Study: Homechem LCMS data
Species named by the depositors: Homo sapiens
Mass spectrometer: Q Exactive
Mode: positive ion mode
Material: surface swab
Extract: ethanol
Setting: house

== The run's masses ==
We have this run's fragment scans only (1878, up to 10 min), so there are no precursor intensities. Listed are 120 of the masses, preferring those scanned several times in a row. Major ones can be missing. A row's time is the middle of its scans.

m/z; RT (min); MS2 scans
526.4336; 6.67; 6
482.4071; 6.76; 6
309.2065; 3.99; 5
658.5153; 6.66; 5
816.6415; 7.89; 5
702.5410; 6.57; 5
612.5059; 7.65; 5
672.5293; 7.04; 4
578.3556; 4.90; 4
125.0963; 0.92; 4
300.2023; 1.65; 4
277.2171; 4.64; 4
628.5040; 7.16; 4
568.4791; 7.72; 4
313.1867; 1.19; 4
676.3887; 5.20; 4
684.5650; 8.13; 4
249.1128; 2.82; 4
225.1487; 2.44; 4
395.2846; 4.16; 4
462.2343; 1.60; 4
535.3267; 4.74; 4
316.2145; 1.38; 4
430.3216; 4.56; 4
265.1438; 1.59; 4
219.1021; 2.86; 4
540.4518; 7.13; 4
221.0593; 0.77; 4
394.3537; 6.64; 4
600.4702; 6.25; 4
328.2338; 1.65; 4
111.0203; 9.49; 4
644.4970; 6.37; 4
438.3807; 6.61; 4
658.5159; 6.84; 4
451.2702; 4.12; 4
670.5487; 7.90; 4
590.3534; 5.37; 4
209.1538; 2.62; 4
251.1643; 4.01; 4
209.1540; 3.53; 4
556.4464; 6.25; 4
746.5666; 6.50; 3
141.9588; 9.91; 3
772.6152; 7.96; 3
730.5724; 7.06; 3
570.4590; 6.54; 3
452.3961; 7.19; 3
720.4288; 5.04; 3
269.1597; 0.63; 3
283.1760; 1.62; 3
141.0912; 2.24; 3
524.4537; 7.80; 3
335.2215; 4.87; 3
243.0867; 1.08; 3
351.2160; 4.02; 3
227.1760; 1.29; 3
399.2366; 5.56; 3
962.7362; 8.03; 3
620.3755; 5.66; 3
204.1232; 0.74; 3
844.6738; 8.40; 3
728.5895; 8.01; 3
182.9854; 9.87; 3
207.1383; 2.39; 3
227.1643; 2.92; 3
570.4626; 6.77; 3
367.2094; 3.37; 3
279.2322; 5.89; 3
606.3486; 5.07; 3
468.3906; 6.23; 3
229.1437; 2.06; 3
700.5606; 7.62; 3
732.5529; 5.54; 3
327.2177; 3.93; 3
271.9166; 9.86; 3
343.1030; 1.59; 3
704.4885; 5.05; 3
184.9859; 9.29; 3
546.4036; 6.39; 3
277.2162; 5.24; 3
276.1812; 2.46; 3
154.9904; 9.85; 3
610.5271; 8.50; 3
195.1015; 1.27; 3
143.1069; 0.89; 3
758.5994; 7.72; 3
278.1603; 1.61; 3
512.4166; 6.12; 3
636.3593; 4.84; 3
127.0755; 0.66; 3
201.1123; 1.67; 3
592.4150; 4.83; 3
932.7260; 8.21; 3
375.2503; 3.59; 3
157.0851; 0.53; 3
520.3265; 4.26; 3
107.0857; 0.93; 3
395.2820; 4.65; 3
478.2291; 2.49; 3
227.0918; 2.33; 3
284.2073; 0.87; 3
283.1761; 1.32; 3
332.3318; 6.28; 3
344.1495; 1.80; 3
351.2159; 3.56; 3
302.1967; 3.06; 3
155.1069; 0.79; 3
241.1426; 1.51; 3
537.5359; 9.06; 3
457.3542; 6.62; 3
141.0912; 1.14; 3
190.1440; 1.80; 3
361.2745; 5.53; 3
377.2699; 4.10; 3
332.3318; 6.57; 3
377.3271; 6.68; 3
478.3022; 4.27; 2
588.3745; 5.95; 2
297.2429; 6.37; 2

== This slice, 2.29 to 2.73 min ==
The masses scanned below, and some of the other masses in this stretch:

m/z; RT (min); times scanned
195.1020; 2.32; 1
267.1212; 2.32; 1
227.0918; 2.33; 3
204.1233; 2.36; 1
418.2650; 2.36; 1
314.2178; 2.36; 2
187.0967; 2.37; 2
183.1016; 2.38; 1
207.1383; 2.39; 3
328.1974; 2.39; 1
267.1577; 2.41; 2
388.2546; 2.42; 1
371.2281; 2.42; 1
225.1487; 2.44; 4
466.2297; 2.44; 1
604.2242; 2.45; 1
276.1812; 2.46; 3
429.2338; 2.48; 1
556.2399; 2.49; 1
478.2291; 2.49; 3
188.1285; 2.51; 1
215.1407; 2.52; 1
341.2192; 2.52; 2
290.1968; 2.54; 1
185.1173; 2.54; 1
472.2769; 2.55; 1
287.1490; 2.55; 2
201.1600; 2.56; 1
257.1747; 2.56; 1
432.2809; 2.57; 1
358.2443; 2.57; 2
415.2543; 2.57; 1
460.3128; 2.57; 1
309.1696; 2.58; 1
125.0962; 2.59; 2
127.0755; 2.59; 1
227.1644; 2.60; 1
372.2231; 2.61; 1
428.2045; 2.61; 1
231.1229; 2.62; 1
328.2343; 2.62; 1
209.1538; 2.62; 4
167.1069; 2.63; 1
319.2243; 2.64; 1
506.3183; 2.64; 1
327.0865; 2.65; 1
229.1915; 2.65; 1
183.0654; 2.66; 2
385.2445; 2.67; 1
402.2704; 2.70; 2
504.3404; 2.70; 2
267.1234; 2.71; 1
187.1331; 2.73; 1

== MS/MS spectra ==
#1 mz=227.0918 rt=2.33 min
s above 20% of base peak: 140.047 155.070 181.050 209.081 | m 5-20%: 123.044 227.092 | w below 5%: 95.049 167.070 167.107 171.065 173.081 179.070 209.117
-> Tentatively COc1cc(C(=O)CCO)cc(OC)c1O or a related isomer (C11H14O5, [M+H]+). Estimated probability 0.50.
Annotated peaks:
  m/z 123.044 C7H7O2+
  m/z 140.047 C7H8O3+•
  m/z 155.070 C8H11O3+ (C3H4O2 lost)
  m/z 167.070 C9H11O3+ (C2H4O2 lost)
  m/z 181.050 C9H9O4+ (C2H6O lost)
  m/z 209.081 C11H13O4+ (H2O lost)
  m/z 227.092 C11H15O5+ (precursor)
Structure candidates for C11H14O5 [M+H]+, most likely first:
  0.40 COc1cc(C(=O)CCO)cc(OC)c1O
  0.60 not listed

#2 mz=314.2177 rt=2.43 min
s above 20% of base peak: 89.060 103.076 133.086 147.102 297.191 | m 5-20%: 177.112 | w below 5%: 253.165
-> Likely hexaethylene glycol monomethyl ether, COCCOCCOCCOCCOCCOCCO (C13H28O7, [M+NH4]+). Estimated probability 0.80.
Annotated peaks:
  m/z 89.060 C4H9O2+
  m/z 103.076 C5H11O2+ (piece *CCOCCOC)
  m/z 133.086 C6H13O3+
  m/z 147.102 C7H15O3+ (piece *CCOCCOCCOC)
  m/z 297.191 C13H29O7+ (NH3 lost)
Structure candidates for C13H28O7 [M+NH4]+, most likely first:
  0.80 hexaethylene glycol monomethyl ether, COCCOCCOCCOCCOCCOCCO
  0.20 not listed

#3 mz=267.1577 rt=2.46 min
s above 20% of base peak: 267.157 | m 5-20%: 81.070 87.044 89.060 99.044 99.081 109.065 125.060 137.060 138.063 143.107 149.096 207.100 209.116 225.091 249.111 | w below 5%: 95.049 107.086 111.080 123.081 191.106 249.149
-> Ion formula probably C13H24NaO4+. A better scan would help confirm this. Estimated probability 0.81.
Annotated peaks:
  m/z 81.070 C6H9+
  m/z 87.044 C4H7O2+
  m/z 89.060 C4H9O2+
  m/z 95.049 C6H7O+
  m/z 99.044 C5H7O2+
  m/z 99.081 C6H11O+
  m/z 107.086 C8H11+
  m/z 109.065 C7H9O+
  m/z 111.080 C7H11O+
  m/z 123.081 C8H11O+
  m/z 125.060 C7H9O2+
  m/z 137.060 C8H9O2+
  m/z 143.107 C8H15O2+
  m/z 149.096 C10H13O+
  m/z 207.100 C10H16NaO3+ (C3H8O lost)
  m/z 267.157 C13H24NaO4+ (precursor)
Structure candidates for C13H24O4 [M+Na]+, most likely first:
  0.21 6-(1-hydroxybutyl)-2,2,6-trimethyloxane-3-carboxylic acid, CCCC(O)C1(C)CCC(C(=O)O)C(C)(C)O1
  0.07 CC(C)C(O)C1(C)CCC(C(=O)O)C(C)(C)O1
  0.72 not listed

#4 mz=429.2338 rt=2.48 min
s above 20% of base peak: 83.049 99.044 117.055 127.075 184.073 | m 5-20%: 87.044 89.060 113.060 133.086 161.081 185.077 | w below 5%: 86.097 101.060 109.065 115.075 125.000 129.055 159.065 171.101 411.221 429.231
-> Formula C18H36O11 ([M+H]+), rings plus double bonds: 1. No structure assigned.
Annotated peaks:
  m/z 83.049 C5H7O+
  m/z 87.044 C4H7O2+
  m/z 89.060 C4H9O2+
  m/z 99.044 C5H7O2+
  m/z 109.065 C7H9O+
  m/z 113.060 C6H9O2+
  m/z 117.055 C5H9O3+
  m/z 127.075 C7H11O2+
  m/z 133.086 C6H13O3+
  m/z 161.081 C7H13O4+
  m/z 429.231 C18H37O11+ (precursor)

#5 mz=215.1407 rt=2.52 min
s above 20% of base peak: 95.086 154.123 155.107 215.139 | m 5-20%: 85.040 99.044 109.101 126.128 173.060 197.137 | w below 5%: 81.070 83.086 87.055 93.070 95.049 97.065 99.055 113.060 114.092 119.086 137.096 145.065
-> Ion formula probably C10H19N2O3+. Estimated probability 0.83.
Annotated peaks:
  m/z 85.040 C3H5N2O+
  m/z 93.070 C7H9+
  m/z 95.086 C7H11+
  m/z 99.044 C5H7O2+
  m/z 109.101 C8H13+
  m/z 126.128 C8H16N+ (C2H3NO3 lost)
  m/z 137.096 C9H13O+ (CH6N2O2 lost)
  m/z 154.123 C9H16NO+ (CH3NO2 lost)
  m/z 155.107 C9H15O2+ (CH4N2O lost)
  m/z 215.139 C10H19N2O3+ (precursor)

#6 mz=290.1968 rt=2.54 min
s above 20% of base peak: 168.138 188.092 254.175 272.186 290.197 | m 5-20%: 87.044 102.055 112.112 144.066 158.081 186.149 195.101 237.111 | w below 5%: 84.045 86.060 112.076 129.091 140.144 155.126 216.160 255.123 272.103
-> Ion formula C14H28NO5+; adduct and structure open. Estimated probability 1.00.
Annotated peaks:
  m/z 84.045 C4H6NO+
  m/z 86.060 C4H8NO+
  m/z 87.044 C4H7O2+
  m/z 102.055 C4H8NO2+
  m/z 112.076 C6H10NO+
  m/z 112.112 C7H14N+
  m/z 129.091 C7H13O2+
  m/z 140.144 C9H18N+
  m/z 144.066 C6H10NO3+
  m/z 158.081 C7H12NO3+
  m/z 168.138 C10H18NO+
  m/z 186.149 C10H20NO2+
  m/z 188.092 C8H14NO4+
  m/z 195.101 C11H15O3+
  m/z 216.160 C11H22NO3+ (C3H6O2 lost)
  m/z 254.175 C14H24NO3+ (2 H2O lost)
  m/z 272.186 C14H26NO4+ (H2O lost)
  m/z 290.197 C14H28NO5+ (precursor)

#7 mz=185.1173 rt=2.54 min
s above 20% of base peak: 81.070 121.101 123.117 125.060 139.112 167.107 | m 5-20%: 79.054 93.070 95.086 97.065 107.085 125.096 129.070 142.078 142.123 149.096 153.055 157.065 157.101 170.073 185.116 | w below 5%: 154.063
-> Ion formula C10H17O3+; adduct and structure open. Estimated probability 1.00.
Annotated peaks:
  m/z 79.054 C6H7+
  m/z 81.070 C6H9+
  m/z 93.070 C7H9+ (C3H8O3 lost)
  m/z 95.086 C7H11+ (C3H6O3 lost)
  m/z 97.065 C6H9O+ (C4H8O2 lost)
  m/z 107.085 C8H11+ (C2H6O3 lost)
  m/z 121.101 C9H13+ (CH2O2 + H2O lost)
  m/z 123.117 C9H15+ (CH2O3 lost)
  m/z 125.060 C7H9O2+ (C3H8O lost)
  m/z 125.096 C8H13O+ (C2H4O2 lost)
  m/z 139.112 C9H15O+ (CH2O2 lost)
  m/z 149.096 C10H13O+ (2 H2O lost)
  m/z 167.107 C10H15O2+ (H2O lost)
  m/z 185.116 C10H17O3+ (precursor)

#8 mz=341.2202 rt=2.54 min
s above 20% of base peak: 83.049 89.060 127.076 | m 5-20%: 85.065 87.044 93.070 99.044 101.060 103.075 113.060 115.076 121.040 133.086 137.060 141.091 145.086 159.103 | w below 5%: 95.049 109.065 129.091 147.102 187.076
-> Fragments with one fitting formula: 141.091 C8H13O2+, 127.076 C7H11O2+, 115.076 C6H11O2+, 113.060 C6H9O2+, 103.075 C5H11O2+, 101.060 C5H9O2+, 99.044 C5H7O2+, 93.070 C7H9+, 89.060 C4H9O2+, 87.044 C4H7O2+, 85.065 C5H9O+, 83.049 C5H7O+. Often a marker: 89.060 (polyethylene glycol unit); isomers are possible. No confident formula. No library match.

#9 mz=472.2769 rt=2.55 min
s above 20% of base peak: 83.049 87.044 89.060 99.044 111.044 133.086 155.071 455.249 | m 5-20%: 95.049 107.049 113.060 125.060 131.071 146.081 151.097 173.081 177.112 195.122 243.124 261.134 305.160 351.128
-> Likely formula C20H38O11 ([M+NH4]+, ion C20H42NO11+). Estimated probability 0.94.
Annotated peaks:
  m/z 83.049 C5H7O+
  m/z 87.044 C4H7O2+
  m/z 89.060 C4H9O2+
  m/z 95.049 C6H7O+
  m/z 99.044 C5H7O2+
  m/z 107.049 C7H7O+
  m/z 111.044 C6H7O2+
  m/z 113.060 C6H9O2+
  m/z 125.060 C7H9O2+
  m/z 131.071 C6H11O3+
  m/z 133.086 C6H13O3+
  m/z 151.097 C6H15O4+
  m/z 155.071 C8H11O3+
  m/z 173.081 C8H13O4+
  m/z 177.112 C8H17O4+
  m/z 195.122 C8H19O5+
  m/z 243.124 C12H19O5+
  m/z 455.249 C20H39O11+ (NH3 lost)
Structure candidates for C20H38O11 [M+NH4]+, most likely first:
  0.12 OCCOCCOCCOCCOC1COC2C(OCCOCCOCCO)COC12 (in silico)
  0.03 OCCOCCOCCOCCOC=COC=COCCOCCOCCOCCO (in silico)
  0.85 not listed

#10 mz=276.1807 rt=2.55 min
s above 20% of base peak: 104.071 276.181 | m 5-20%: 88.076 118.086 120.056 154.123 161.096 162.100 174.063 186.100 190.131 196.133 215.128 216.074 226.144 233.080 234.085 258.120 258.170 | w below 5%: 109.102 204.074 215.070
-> Ion formula probably C13H26NO5+.

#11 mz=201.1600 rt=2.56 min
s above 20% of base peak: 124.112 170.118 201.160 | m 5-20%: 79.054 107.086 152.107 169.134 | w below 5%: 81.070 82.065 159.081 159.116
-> Ion formula C10H21N2O2+; adduct and structure open. Estimated probability 0.99.
Annotated peaks:
  m/z 79.054 C6H7+
  m/z 107.086 C8H11+
  m/z 124.112 C8H14N+ (C2H7NO2 lost)
  m/z 152.107 C9H14NO+
  m/z 169.134 C9H17N2O+ (CH4O lost)
  m/z 170.118 C9H16NO2+ (CH5N lost)
  m/z 201.160 C10H21N2O2+ (precursor)

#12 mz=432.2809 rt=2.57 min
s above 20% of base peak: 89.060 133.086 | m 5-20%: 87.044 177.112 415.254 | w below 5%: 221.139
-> Likely Nonaethylene glycol, OCCOCCOCCOCCOCCOCCOCCOCCOCCO (C18H38O10, [M+NH4]+). Estimated probability 0.88.
Annotated peaks:
  m/z 87.044 C4H7O2+
  m/z 89.060 C4H9O2+ (piece *CCOCCO)
  m/z 133.086 C6H13O3+ (piece *CCOCCOCCO)
  m/z 177.112 C8H17O4+ (piece *CCOCCOCCOCCO)
  m/z 415.254 C18H39O10+ (NH3 lost)
Structure candidates for C18H38O10 [M+NH4]+, most likely first:
  0.88 Nonaethylene glycol, OCCOCCOCCOCCOCCOCCOCCOCCOCCO
  0.12 not listed

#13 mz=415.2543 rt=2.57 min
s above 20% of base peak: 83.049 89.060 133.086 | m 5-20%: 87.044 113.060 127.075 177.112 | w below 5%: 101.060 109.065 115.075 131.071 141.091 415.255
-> Comes out with scan 12, and together they fit one molecule, C18H38O10, as [M+NH4]+ there and [M+H]+ here. That would make the ion C18H39O10+.
Annotated peaks:
  m/z 83.049 C5H7O+
  m/z 87.044 C4H7O2+
  m/z 89.060 C4H9O2+
  m/z 113.060 C6H9O2+
  m/z 127.075 C7H11O2+
  m/z 133.086 C6H13O3+
  m/z 141.091 C8H13O2+
  m/z 177.112 C8H17O4+
  m/z 415.255 C18H39O10+ (precursor)

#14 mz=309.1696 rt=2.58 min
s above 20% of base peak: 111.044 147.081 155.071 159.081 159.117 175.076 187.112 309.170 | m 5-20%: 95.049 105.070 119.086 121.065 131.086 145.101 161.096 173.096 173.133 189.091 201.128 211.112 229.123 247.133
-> Ion formula C17H25O5+; adduct and structure open. Estimated probability 0.98.
Annotated peaks:
  m/z 95.049 C6H7O+
  m/z 105.070 C8H9+
  m/z 111.044 C6H7O2+
  m/z 119.086 C9H11+
  m/z 121.065 C8H9O+
  m/z 131.086 C10H11+
  m/z 145.101 C11H13+
  m/z 147.081 C10H11O+
  m/z 155.071 C8H11O3+
  m/z 159.081 C11H11O+
  m/z 159.117 C12H15+
  m/z 161.096 C11H13O+
  m/z 173.096 C12H13O+
  m/z 173.133 C13H17+
  m/z 175.076 C11H11O2+
  m/z 187.112 C13H15O+
  m/z 189.091 C12H13O2+
  m/z 201.128 C14H17O+
  m/z 211.112 C15H15O+
  m/z 229.123 C15H17O2+
  m/z 247.133 C15H19O3+ (C2H6O2 lost)
  m/z 309.170 C17H25O5+ (precursor)

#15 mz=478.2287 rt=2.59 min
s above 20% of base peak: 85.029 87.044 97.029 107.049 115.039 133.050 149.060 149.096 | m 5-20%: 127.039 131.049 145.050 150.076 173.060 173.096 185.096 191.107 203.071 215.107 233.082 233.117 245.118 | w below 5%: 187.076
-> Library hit: CC(CCc1ccc(O)cc1)OC1OC(COC2OCC(O)(CO)C2O)C(O)C(O)C1O; C21H32O11; [M+NH4]+. Stereochemistry is not determined.
Annotated peaks:
  m/z 85.029 C4H5O2+
  m/z 87.044 C4H7O2+
  m/z 97.029 C5H5O2+
  m/z 107.049 C7H7O+
  m/z 115.039 C5H7O3+
  m/z 127.039 C6H7O3+
  m/z 131.049 C9H7O+
  m/z 133.050 C5H9O4+
  m/z 145.050 C6H9O4+
  m/z 149.060 C9H9O2+
  m/z 149.096 C10H13O+
  m/z 150.076 C5H12NO4+
  m/z 173.060 C11H9O2+
  m/z 173.096 C12H13O+
  m/z 185.096 C13H13O+
  m/z 187.076 C12H11O2+
  m/z 191.107 C12H15O2+
  m/z 203.071 C12H11O3+
  m/z 215.107 C14H15O2+
  m/z 233.082 C13H13O4+
  m/z 233.117 C14H17O3+
  m/z 245.118 C15H17O3+

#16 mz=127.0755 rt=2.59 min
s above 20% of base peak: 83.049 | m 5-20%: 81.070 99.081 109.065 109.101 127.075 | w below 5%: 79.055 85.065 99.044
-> Ion formula C7H11O2+; adduct and structure open. Estimated probability 1.00.
Annotated peaks:
  m/z 79.055 C6H7+ (CH4O2 lost)
  m/z 81.070 C6H9+ (CH2O2 lost)
  m/z 83.049 C5H7O+ (C2H4O lost)
  m/z 99.081 C6H11O+ (CO lost)
  m/z 109.065 C7H9O+ (H2O lost)
  m/z 127.075 C7H11O2+ (precursor)

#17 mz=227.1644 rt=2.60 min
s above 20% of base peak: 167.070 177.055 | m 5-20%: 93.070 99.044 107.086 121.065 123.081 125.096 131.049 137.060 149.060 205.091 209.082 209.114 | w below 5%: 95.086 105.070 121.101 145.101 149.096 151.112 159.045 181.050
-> Ion formula C13H23O3+; adduct and structure open. A better scan would help confirm this. Some main peaks are unassigned, so the spectrum may be mixed.

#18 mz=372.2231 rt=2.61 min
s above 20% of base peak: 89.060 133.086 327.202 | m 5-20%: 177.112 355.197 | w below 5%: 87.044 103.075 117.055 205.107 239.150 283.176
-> Likely formula C15H30O9 ([M+NH4]+, ion C15H34NO9+). Estimated probability 0.97. Likely class: Carboxylic acids and derivatives.
Annotated peaks:
  m/z 89.060 C4H9O2+
  m/z 133.086 C6H13O3+
  m/z 177.112 C8H17O4+
  m/z 327.202 C14H31O8+ (CH3NO lost)
  m/z 355.197 C15H31O9+ (NH3 lost)
Structure candidates for C15H30O9 [M+NH4]+, most likely first:
  0.43 O=C(O)CCOCCOCCOCCOCCOCCOCCO
  0.09 COC(=O)COCCOCCOCCOCCOCCOCCO
  0.48 not listed

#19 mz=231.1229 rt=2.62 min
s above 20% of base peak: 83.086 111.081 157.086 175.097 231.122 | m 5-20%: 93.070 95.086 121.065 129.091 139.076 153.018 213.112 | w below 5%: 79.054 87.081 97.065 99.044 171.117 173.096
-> Ion formula C11H19O5+; adduct and structure open. Estimated probability 0.99.
Annotated peaks:
  m/z 83.086 C6H11+
  m/z 93.070 C7H9+
  m/z 95.086 C7H11+
  m/z 111.081 C7H11O+
  m/z 121.065 C8H9O+
  m/z 129.091 C7H13O2+
  m/z 139.076 C8H11O2+ (C3H8O3 lost)
  m/z 157.086 C8H13O3+ (C3H6O2 lost)
  m/z 175.097 C8H15O4+ (C3H4O lost)
  m/z 213.112 C11H17O4+ (H2O lost)
  m/z 231.122 C11H19O5+ (precursor)
Structure candidates for C11H18O5 [M+H]+, most likely first:
  0.24 8-(oxiran-2-ylmethoxy)-8-oxooctanoic acid, O=C(O)CCCCCCC(=O)OCC1CO1
  0.03 O=C1CCCCCCC(=O)OC(CO)CO1 (in silico)
  0.73 not listed

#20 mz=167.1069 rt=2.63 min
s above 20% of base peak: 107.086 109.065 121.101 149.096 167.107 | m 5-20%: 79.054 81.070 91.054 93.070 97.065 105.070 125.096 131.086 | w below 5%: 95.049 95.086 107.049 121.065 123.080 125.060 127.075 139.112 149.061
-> Ion formula C10H15O2+; adduct and structure open. Estimated probability 1.00.
Annotated peaks:
  m/z 79.054 C6H7+ (C4H8O2 lost)
  m/z 81.070 C6H9+ (C4H6O2 lost)
  m/z 91.054 C7H7+ (C3H8O2 lost)
  m/z 93.070 C7H9+ (C3H6O2 lost)
  m/z 95.086 C7H11+ (C3H4O2 lost)
  m/z 97.065 C6H9O+ (C4H6O lost)
  m/z 105.070 C8H9+ (C2H6O2 lost)
  m/z 107.049 C7H7O+ (C3H8O lost)
  m/z 107.086 C8H11+ (C2H4O2 lost)
  m/z 109.065 C7H9O+ (C3H6O lost)
  m/z 121.101 C9H13+ (CH2O2 lost)
  m/z 123.080 C8H11O+ (C2H4O lost)
  m/z 125.096 C8H13O+ (C2H2O lost)
  m/z 127.075 C7H11O2+ (C3H4 lost)
  m/z 131.086 C10H11+ (2 H2O lost)
  m/z 139.112 C9H15O+ (CO lost)
  m/z 149.096 C10H13O+ (H2O lost)
  m/z 167.107 C10H15O2+ (precursor)

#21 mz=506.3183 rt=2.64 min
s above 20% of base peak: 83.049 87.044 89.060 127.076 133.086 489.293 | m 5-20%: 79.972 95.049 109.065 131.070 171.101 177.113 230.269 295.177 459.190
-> Likely formula C21H44O12 ([M+NH4]+, ion C21H48NO12+). Estimated probability 0.98.
Annotated peaks:
  m/z 83.049 C5H7O+
  m/z 87.044 C4H7O2+
  m/z 89.060 C4H9O2+
  m/z 95.049 C6H7O+
  m/z 109.065 C7H9O+
  m/z 127.076 C7H11O2+
  m/z 131.070 C6H11O3+
  m/z 133.086 C6H13O3+
  m/z 171.101 C9H15O3+
  m/z 177.113 C8H17O4+
  m/z 489.293 C21H45O12+ (NH3 lost)
Structure candidates for C21H44O12 [M+NH4]+, most likely first:
  0.11 OCCOCCOCC(COCCOCCO)(COCCOCCO)COCCOCCO
  0.05 OCCOCCOCCOCCOCC(O)CC(O)COCCOCCOCCOCCO (in silico)
  0.84 not listed

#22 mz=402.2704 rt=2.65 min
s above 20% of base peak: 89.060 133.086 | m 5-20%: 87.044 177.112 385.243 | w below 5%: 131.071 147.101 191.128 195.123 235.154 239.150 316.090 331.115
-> Likely formula C17H36O9 ([M+NH4]+, ion C17H40NO9+). Estimated probability 0.97.
Annotated peaks:
  m/z 87.044 C4H7O2+
  m/z 89.060 C4H9O2+
  m/z 133.086 C6H13O3+
  m/z 177.112 C8H17O4+
  m/z 385.243 C17H37O9+ (NH3 lost)
Structure candidates for C17H36O9 [M+NH4]+, most likely first:
  0.23 COCCOCCOCCOCCOCCOCCOCCOCCO
  0.06 OCCOCCOCCOCCCOCCOCCOCCOCCO (in silico)
  0.03 OCCOCCOCCCOCCOCCOCCOCCOCCO (in silico)
  0.68 not listed

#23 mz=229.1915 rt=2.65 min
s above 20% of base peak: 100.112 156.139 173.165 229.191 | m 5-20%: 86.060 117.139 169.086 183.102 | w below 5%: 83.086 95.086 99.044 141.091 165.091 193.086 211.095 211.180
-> Ion formula C12H25N2O2+; adduct and structure open. Estimated probability 1.00.
Annotated peaks:
  m/z 86.060 C4H8NO+
  m/z 99.044 C5H7O2+
  m/z 100.112 C6H14N+
  m/z 117.139 C6H17N2+
  m/z 156.139 C9H18NO+ (C3H7NO lost)
  m/z 173.165 C9H21N2O+ (C3H4O lost)
  m/z 211.180 C12H23N2O+ (H2O lost)
  m/z 229.191 C12H25N2O2+ (precursor)

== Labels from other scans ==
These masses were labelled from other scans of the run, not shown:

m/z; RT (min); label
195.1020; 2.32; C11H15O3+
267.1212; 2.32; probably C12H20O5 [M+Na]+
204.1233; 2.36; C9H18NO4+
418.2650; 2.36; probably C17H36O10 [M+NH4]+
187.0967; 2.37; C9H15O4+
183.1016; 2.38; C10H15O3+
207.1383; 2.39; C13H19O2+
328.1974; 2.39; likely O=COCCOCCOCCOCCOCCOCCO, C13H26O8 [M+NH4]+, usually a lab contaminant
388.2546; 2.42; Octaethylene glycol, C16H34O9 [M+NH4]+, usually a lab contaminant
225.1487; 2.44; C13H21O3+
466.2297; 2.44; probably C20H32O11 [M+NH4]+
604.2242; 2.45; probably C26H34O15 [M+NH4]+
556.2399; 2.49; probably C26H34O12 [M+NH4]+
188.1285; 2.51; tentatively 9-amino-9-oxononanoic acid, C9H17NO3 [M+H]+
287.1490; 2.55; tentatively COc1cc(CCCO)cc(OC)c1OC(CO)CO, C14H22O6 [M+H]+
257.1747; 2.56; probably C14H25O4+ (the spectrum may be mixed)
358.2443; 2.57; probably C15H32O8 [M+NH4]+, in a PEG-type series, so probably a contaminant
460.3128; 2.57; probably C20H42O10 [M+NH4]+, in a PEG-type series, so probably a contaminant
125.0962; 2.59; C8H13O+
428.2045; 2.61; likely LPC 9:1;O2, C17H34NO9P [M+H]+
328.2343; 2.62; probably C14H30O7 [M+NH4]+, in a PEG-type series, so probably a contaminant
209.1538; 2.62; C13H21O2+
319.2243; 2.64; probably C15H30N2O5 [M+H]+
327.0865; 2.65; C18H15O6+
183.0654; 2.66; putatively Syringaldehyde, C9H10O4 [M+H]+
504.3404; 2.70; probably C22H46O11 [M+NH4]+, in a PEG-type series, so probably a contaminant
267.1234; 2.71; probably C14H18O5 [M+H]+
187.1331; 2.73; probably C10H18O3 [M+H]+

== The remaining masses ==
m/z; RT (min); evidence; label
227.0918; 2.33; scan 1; tentatively COc1cc(C(=O)CCO)cc(OC)c1O or an isomer, C11H14O5 [M+H]+
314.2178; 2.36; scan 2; likely hexaethylene glycol monomethyl ether, C13H28O7 [M+NH4]+, usually a lab contaminant
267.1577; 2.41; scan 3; tentatively C13H24NaO4+
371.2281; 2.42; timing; probably [M+H]+ of the molecule that gives 388.2546 (Octaethylene glycol), usually a lab contaminant
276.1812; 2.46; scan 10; tentatively C13H26NO5+
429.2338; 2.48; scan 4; probably C18H36O11 [M+H]+
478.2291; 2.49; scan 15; putatively CC(CCc1ccc(O)cc1)OC1OC(COC2OCC(O)(CO)C2O)C(O)C(O)C1O or an isomer, C21H32O11 [M+NH4]+
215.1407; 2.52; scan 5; tentatively C10H19N2O3+
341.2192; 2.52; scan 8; unlabelled
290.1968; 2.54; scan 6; C14H28NO5+
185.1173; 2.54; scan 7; C10H17O3+
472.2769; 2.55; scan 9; probably C20H38O11 [M+NH4]+
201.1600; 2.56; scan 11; C10H21N2O2+
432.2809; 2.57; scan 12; likely Nonaethylene glycol, C18H38O10 [M+NH4]+, usually a lab contaminant
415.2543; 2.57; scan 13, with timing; probably [M+H]+ of the molecule that gives 432.2809 (likely Nonaethylene glycol), usually a lab contaminant
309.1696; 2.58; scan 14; C17H25O5+
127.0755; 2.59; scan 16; C7H11O2+
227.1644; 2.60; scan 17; probably C13H23O3+ (the spectrum may be mixed)
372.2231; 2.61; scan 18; probably C15H30O9 [M+NH4]+, in a PEG-type series, so probably a contaminant
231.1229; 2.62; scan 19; C11H19O5+
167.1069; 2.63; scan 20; C10H15O2+
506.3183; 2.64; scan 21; probably C21H44O12 [M+NH4]+
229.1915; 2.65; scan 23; C12H25N2O2+
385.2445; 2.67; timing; probably [M+H]+ of the molecule that gives 402.2704 (C17H36O9), in a PEG-type series, so probably a contaminant
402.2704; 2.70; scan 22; probably C17H36O9 [M+NH4]+, in a PEG-type series, so probably a contaminant

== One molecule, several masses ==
- At 2.42 min, 2 masses probably come from one molecule, Octaethylene glycol (C16H34O9), usually a lab contaminant: 388.2546 [M+NH4]+ and 371.2281 [M+H]+.
- At 2.57 min, 2 masses probably come from one molecule, likely Nonaethylene glycol (C18H38O10), usually a lab contaminant: 432.2809 [M+NH4]+ and 415.2543 [M+H]+.
- At 2.70 min, 2 masses probably come from one molecule, C17H36O9, in a PEG-type series, so probably a contaminant: 402.2704 [M+NH4]+ and 385.2445 [M+H]+.